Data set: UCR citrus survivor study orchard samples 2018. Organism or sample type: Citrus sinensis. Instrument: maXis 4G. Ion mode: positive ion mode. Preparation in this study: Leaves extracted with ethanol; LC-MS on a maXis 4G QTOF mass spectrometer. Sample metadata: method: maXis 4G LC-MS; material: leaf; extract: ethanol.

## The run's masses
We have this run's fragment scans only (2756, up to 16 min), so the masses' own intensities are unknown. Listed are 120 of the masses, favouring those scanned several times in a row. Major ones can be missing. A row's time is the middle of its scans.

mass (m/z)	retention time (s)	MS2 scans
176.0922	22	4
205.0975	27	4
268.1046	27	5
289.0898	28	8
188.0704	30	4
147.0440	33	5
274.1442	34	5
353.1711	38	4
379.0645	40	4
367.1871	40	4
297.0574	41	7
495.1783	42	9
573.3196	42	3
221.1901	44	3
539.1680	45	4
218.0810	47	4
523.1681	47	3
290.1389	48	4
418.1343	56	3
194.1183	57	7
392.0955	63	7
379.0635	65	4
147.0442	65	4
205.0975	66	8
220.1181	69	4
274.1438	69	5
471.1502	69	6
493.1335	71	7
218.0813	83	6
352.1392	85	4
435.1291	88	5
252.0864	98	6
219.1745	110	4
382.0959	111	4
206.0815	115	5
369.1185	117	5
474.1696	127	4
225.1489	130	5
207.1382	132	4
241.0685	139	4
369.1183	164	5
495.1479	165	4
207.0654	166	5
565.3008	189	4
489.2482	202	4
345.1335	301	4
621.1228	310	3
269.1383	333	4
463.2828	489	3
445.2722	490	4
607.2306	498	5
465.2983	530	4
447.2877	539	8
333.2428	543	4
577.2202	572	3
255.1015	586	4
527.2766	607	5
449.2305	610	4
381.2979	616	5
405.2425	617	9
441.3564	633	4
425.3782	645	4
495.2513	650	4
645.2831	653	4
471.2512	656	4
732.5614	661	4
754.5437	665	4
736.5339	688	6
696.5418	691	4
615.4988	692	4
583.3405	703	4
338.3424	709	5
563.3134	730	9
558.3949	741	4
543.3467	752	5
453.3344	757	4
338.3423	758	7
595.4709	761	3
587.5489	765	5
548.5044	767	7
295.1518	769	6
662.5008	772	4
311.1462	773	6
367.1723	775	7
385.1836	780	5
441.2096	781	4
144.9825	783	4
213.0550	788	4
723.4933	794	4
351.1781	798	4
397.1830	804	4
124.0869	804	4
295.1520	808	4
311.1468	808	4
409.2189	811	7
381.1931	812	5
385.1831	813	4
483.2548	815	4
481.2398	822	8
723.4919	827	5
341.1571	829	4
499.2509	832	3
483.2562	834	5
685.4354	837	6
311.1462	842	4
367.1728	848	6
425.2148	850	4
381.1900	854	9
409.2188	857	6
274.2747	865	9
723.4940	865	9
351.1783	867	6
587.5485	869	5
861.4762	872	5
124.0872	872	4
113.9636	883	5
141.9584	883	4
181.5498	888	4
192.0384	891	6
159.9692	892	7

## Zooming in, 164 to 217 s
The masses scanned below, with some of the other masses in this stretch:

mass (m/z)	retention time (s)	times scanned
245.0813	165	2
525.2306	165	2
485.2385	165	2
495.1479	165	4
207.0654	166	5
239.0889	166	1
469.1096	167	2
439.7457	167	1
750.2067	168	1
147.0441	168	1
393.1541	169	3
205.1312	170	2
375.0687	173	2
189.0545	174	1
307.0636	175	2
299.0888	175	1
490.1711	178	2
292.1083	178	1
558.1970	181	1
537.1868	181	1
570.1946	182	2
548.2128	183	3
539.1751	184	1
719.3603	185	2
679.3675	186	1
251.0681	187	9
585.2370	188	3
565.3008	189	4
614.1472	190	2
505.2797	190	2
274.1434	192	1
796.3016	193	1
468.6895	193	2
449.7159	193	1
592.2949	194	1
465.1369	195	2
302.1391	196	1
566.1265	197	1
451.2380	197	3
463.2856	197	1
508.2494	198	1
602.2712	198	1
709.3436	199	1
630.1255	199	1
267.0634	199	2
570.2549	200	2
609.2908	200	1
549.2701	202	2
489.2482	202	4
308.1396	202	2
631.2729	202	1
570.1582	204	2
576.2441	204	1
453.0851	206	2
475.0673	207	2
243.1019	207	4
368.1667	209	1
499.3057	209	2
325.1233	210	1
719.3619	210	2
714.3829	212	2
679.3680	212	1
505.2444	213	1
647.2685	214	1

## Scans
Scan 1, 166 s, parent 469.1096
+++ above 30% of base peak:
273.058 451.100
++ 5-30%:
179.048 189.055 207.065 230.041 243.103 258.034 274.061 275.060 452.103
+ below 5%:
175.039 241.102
Losses from the precursor: H2O to 451.100. Candidate ion formulas, none certain: C26H15F2N4O3+ 0.23. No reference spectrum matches.

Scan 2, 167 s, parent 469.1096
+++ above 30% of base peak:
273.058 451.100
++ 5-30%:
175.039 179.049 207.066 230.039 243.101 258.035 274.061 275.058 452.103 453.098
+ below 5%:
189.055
Losses from the precursor: H2O to 451.100. Candidate ion formulas, none certain: C20H25N2O7S2+ 0.11. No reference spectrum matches.

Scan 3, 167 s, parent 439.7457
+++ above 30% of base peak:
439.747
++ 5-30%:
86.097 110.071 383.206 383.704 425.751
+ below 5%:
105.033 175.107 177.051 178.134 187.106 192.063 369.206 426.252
By mass alone: 110.071 C5H8N3+, 86.097 C5H12N+. Formula: undetermined. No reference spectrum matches.

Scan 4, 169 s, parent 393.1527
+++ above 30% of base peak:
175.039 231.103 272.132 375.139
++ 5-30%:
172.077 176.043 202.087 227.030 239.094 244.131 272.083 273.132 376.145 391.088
Peaks explained: 231.103 C14H15O3+, 175.039 C10H7O3+. Best ion formula, uncertain: C20H25O8+.

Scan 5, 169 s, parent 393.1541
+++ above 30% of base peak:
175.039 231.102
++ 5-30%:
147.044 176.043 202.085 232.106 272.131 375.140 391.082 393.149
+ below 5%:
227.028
Losses from the precursor: C6H10O5 to 231.102. Likely formula C20H24O8 ([M+H]+, ion C20H25O8+). Confidence 0.89. Likely class: Coumarins and derivatives.
Chance of each structure for C20H24O8 [M+H]+:
0.14 CC(C)=CCc1cc2ccc(=O)oc2cc1OC1OC(CO)C(O)C(O)C1O
0.07 CC(C)=CCc1c(OC2(O)C(CO)OCC(O)C2O)ccc2ccc(=O)oc12
0.05 CC(C)=CCc1ccc2oc(=O)c(OC3OC(CO)C(O)C(O)C3O)cc2c1
0.04 CC(C)=CCc1c(OC2OC(CO)C(O)C(O)C2O)ccc2ccc(=O)oc12
0.70 not listed

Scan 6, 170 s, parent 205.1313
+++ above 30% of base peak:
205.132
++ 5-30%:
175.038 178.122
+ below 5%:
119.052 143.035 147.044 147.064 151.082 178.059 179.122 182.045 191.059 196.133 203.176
The ion is C10H18N2NaO+. This scan alone may not settle the call.

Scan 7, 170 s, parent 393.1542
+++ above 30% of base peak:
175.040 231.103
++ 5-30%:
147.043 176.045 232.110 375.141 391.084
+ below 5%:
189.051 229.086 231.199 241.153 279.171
Losses from the precursor: C6H10O5 to 231.103. Likely formula C20H24O8 ([M+H]+, ion C20H25O8+). This scan alone may not settle the call. Confidence 0.76.
Chance of each structure for C20H24O8 [M+H]+:
0.07 CC(C)=CCc1c(OC2(O)C(CO)OCC(O)C2O)ccc2ccc(=O)oc12
0.05 CC(C)=CCc1cc2ccc(=O)oc2cc1OC1OC(CO)C(O)C(O)C1O
0.03 C=C(C)CCc1cc2ccc(=O)oc2cc1OC1OC(CO)C(O)C(O)C1O
0.03 CC(C)=CCc1c(OC2OC(CO)C(O)C(O)C2O)ccc2ccc(=O)oc12
0.03 CC(C)=CCc1ccc2oc(=O)c(OC3OC(CO)C(O)C(O)C3O)cc2c1
0.79 not listed

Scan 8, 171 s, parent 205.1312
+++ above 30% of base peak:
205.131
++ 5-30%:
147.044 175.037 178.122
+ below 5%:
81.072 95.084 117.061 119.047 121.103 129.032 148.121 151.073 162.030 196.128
The ion is C10H18N2NaO+. This scan alone may not settle the call.

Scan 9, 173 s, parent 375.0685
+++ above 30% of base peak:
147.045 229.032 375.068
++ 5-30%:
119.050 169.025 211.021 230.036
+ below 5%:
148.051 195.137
Fragments: 229.032 C7H10NaO7+, 169.025 C9H6NaO2+, 147.045 C9H7O2+. Likely formula C16H16O9 ([M+Na]+, ion C16H16NaO9+). Confidence 0.97.
Chance of each structure for C16H16O9 [M+Na]+:
0.10 COC(=O)C(CC(=O)O)C(OC(=O)C=Cc1ccc(O)cc1)C(=O)O (in silico)
0.09 COC(=O)CC(C(=O)O)C(OC(=O)C=Cc1ccc(O)cc1)C(=O)O
0.81 not listed

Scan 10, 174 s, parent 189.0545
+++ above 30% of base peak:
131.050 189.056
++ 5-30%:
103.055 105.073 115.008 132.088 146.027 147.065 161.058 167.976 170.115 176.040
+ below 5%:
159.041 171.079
Losses from the precursor: C3H2O3 to 103.055. The ion is C11H9O3+. This scan alone may not settle the call.

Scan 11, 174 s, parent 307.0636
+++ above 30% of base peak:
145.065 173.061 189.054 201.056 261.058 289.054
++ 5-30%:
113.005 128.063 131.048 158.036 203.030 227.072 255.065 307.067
Losses from the precursor: CH2O2 to 261.058. Formula: undetermined. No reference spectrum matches.

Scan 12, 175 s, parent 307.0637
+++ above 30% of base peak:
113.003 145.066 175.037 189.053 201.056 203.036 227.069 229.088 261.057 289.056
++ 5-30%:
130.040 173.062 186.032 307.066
The ion is C15H15O5S+. This scan alone may not settle the call.

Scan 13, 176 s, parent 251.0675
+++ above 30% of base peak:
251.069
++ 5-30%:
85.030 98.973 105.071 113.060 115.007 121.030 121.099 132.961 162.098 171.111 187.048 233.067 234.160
Losses from the precursor: SO3 to 171.111. By mass alone: 113.060 C6H9O2+. Formula: undetermined. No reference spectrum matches.

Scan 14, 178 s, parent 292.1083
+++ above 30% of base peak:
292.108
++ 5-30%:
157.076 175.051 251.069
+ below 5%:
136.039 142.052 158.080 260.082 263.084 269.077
Assigned product ions: 260.082 C16H10N3O+, 175.051 C9H7N2O2+, 157.076 C10H9N2+. Best ion formula, uncertain: C17H14N3O2+. Confidence 0.65.

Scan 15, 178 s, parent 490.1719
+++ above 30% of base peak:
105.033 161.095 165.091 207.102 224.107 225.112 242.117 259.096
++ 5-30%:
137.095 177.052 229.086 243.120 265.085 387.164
Likely formula C24H27NO10 ([M+H]+, ion C24H28NO10+). This scan alone may not settle the call. Confidence 0.72.
Chance of each structure for C24H27NO10 [M+H]+:
0.14 O=C(O)CC(=O)OCC1OC(OC(CNC(=O)c2ccccc2)c2ccccc2)C(O)C(O)C1O (in silico)
0.86 not listed

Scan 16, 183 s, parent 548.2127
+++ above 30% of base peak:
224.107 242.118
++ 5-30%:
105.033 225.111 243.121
The ion is C27H34NO11+. Another ion of the same compound would help confirm this. Confidence 0.94.

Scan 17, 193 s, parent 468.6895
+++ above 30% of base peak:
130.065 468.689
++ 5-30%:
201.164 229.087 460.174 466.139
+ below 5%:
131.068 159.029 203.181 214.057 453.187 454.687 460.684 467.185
By mass alone: 130.065 C9H8N+. Formula: undetermined. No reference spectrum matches.

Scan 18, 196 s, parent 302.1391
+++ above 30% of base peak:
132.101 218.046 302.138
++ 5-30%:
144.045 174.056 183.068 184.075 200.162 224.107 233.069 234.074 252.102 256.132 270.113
Assigned ions: 218.046 C11H8NO4+, 132.101 C6H14NO2+. Likely formula C17H19NO4 ([M+H]+, ion C17H20NO4+). Confidence 0.91.

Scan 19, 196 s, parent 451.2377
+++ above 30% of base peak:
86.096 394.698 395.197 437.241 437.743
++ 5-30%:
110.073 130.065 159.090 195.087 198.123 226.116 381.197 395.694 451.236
By mass alone: 130.065 C9H8N+, 86.096 C5H12N+. Formula: undetermined. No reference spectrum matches.

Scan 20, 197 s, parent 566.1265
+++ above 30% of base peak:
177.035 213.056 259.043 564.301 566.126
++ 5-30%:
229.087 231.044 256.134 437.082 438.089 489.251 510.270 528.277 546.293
Losses from the precursor: C5H7NO3 to 437.082. Formula: undetermined. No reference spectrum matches.

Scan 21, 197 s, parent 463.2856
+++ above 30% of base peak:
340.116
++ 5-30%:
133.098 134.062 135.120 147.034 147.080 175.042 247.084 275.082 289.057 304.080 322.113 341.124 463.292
Formula: undetermined. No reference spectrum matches.

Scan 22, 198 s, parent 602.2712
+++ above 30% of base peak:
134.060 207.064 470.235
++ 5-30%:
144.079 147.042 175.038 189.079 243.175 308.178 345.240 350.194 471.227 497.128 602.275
Formula: undetermined. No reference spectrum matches.

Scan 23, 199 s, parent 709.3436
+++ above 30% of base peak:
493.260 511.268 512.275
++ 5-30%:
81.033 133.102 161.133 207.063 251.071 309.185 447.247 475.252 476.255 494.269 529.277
Peaks explained: 529.277 C30H41O8+, 511.268 C30H39O7+, 475.252 C23H39O10+, 309.185 C21H25O2+. The ion is C36H53O14+. Confidence 0.91.

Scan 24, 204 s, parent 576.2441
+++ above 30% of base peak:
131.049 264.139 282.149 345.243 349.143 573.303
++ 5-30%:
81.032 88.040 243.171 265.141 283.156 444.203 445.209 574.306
The ion is C29H38NO11+. Confidence 0.94.

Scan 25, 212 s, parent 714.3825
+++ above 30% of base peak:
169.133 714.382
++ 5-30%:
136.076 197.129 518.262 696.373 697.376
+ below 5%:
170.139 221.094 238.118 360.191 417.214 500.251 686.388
Assigned product ions: 696.373 C35H50N7O8+, 197.129 C10H17N2O2+, 169.133 C9H17N2O+, 136.076 C8H10NO+. Likely formula C35H51N7O9 ([M+H]+, ion C35H52N7O9+). Confidence 0.98. Likely class: Carboxylic acids and derivatives.
Chance of each structure for C35H51N7O9 [M+H]+:
0.21 CC(C)C1NC(=O)C2CCCN2C(=O)C(C(C)C)NC(=O)C2CCCN2C(=O)C(C(C)O)NC(=O)CNC(=O)C(Cc2ccc(O)cc2)NC1=O (in silico)
0.79 not listed

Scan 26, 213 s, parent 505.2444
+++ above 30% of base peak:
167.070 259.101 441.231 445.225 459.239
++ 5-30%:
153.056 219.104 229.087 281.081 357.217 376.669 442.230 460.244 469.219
Losses from the precursor: CH2O2 to 459.239. Formula: undetermined. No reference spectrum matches.

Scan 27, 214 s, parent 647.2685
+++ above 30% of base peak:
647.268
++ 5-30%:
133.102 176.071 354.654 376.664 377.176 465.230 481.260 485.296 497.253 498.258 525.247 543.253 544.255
Best ion formula, uncertain: C31H44NaO13+. This scan alone may not settle the call.

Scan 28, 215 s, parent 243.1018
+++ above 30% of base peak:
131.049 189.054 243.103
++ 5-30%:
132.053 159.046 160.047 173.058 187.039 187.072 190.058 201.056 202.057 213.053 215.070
Losses from the precursor: C2H4 to 215.070, C4H8 to 187.039. The ion is C15H15O3+. This scan alone may not settle the call. Confidence 0.96.

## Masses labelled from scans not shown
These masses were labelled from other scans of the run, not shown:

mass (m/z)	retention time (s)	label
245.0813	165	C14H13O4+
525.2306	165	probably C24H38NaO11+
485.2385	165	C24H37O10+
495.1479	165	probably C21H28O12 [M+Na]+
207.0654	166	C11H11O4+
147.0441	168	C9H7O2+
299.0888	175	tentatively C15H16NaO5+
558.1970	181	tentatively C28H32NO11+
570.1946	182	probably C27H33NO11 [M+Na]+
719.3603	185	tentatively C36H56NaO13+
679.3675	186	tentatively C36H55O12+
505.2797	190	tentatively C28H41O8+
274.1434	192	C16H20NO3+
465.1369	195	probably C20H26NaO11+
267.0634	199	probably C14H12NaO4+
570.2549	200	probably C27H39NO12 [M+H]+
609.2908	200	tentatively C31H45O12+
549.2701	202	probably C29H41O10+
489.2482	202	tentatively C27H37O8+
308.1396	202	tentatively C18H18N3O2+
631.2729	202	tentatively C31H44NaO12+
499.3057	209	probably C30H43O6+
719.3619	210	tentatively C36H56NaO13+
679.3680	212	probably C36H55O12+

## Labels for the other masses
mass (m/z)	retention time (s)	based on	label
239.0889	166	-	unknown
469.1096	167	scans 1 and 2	unknown
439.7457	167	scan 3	unknown
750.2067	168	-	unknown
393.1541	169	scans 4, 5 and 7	probably C20H24O8 [M+H]+
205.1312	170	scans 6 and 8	probably C10H18N2NaO+
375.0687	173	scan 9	probably C16H16O9 [M+Na]+
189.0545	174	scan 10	probably C11H9O3+
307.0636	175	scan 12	probably C15H15O5S+
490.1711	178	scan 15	probably C24H27NO10 [M+H]+
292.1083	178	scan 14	tentatively C17H14N3O2+
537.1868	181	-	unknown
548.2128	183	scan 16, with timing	probably [M+H]+ of the molecule that gives 570.1946 (C27H33NO11)
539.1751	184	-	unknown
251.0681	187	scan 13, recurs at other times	unknown (perhaps background, or a peak's tail)
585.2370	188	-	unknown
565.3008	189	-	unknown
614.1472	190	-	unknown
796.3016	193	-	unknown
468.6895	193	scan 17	unknown
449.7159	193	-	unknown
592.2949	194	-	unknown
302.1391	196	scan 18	probably C17H19NO4 [M+H]+
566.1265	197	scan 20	unknown
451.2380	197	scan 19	unknown
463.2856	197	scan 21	unknown
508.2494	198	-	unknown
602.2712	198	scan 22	unknown
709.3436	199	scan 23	C36H53O14+
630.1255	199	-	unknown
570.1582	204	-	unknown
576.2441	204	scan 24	C29H38NO11+
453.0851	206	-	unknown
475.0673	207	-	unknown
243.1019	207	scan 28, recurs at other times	probably C15H15O3+ (perhaps background, or a peak's tail)
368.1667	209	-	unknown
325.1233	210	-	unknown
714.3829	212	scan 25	probably C35H51N7O9 [M+H]+
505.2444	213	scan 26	unknown
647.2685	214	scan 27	tentatively C31H44NaO13+

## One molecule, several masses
- At 182 s, 2 masses probably come from one molecule, C27H33NO11: 570.1946 [M+Na]+ and 548.2128 [M+H]+.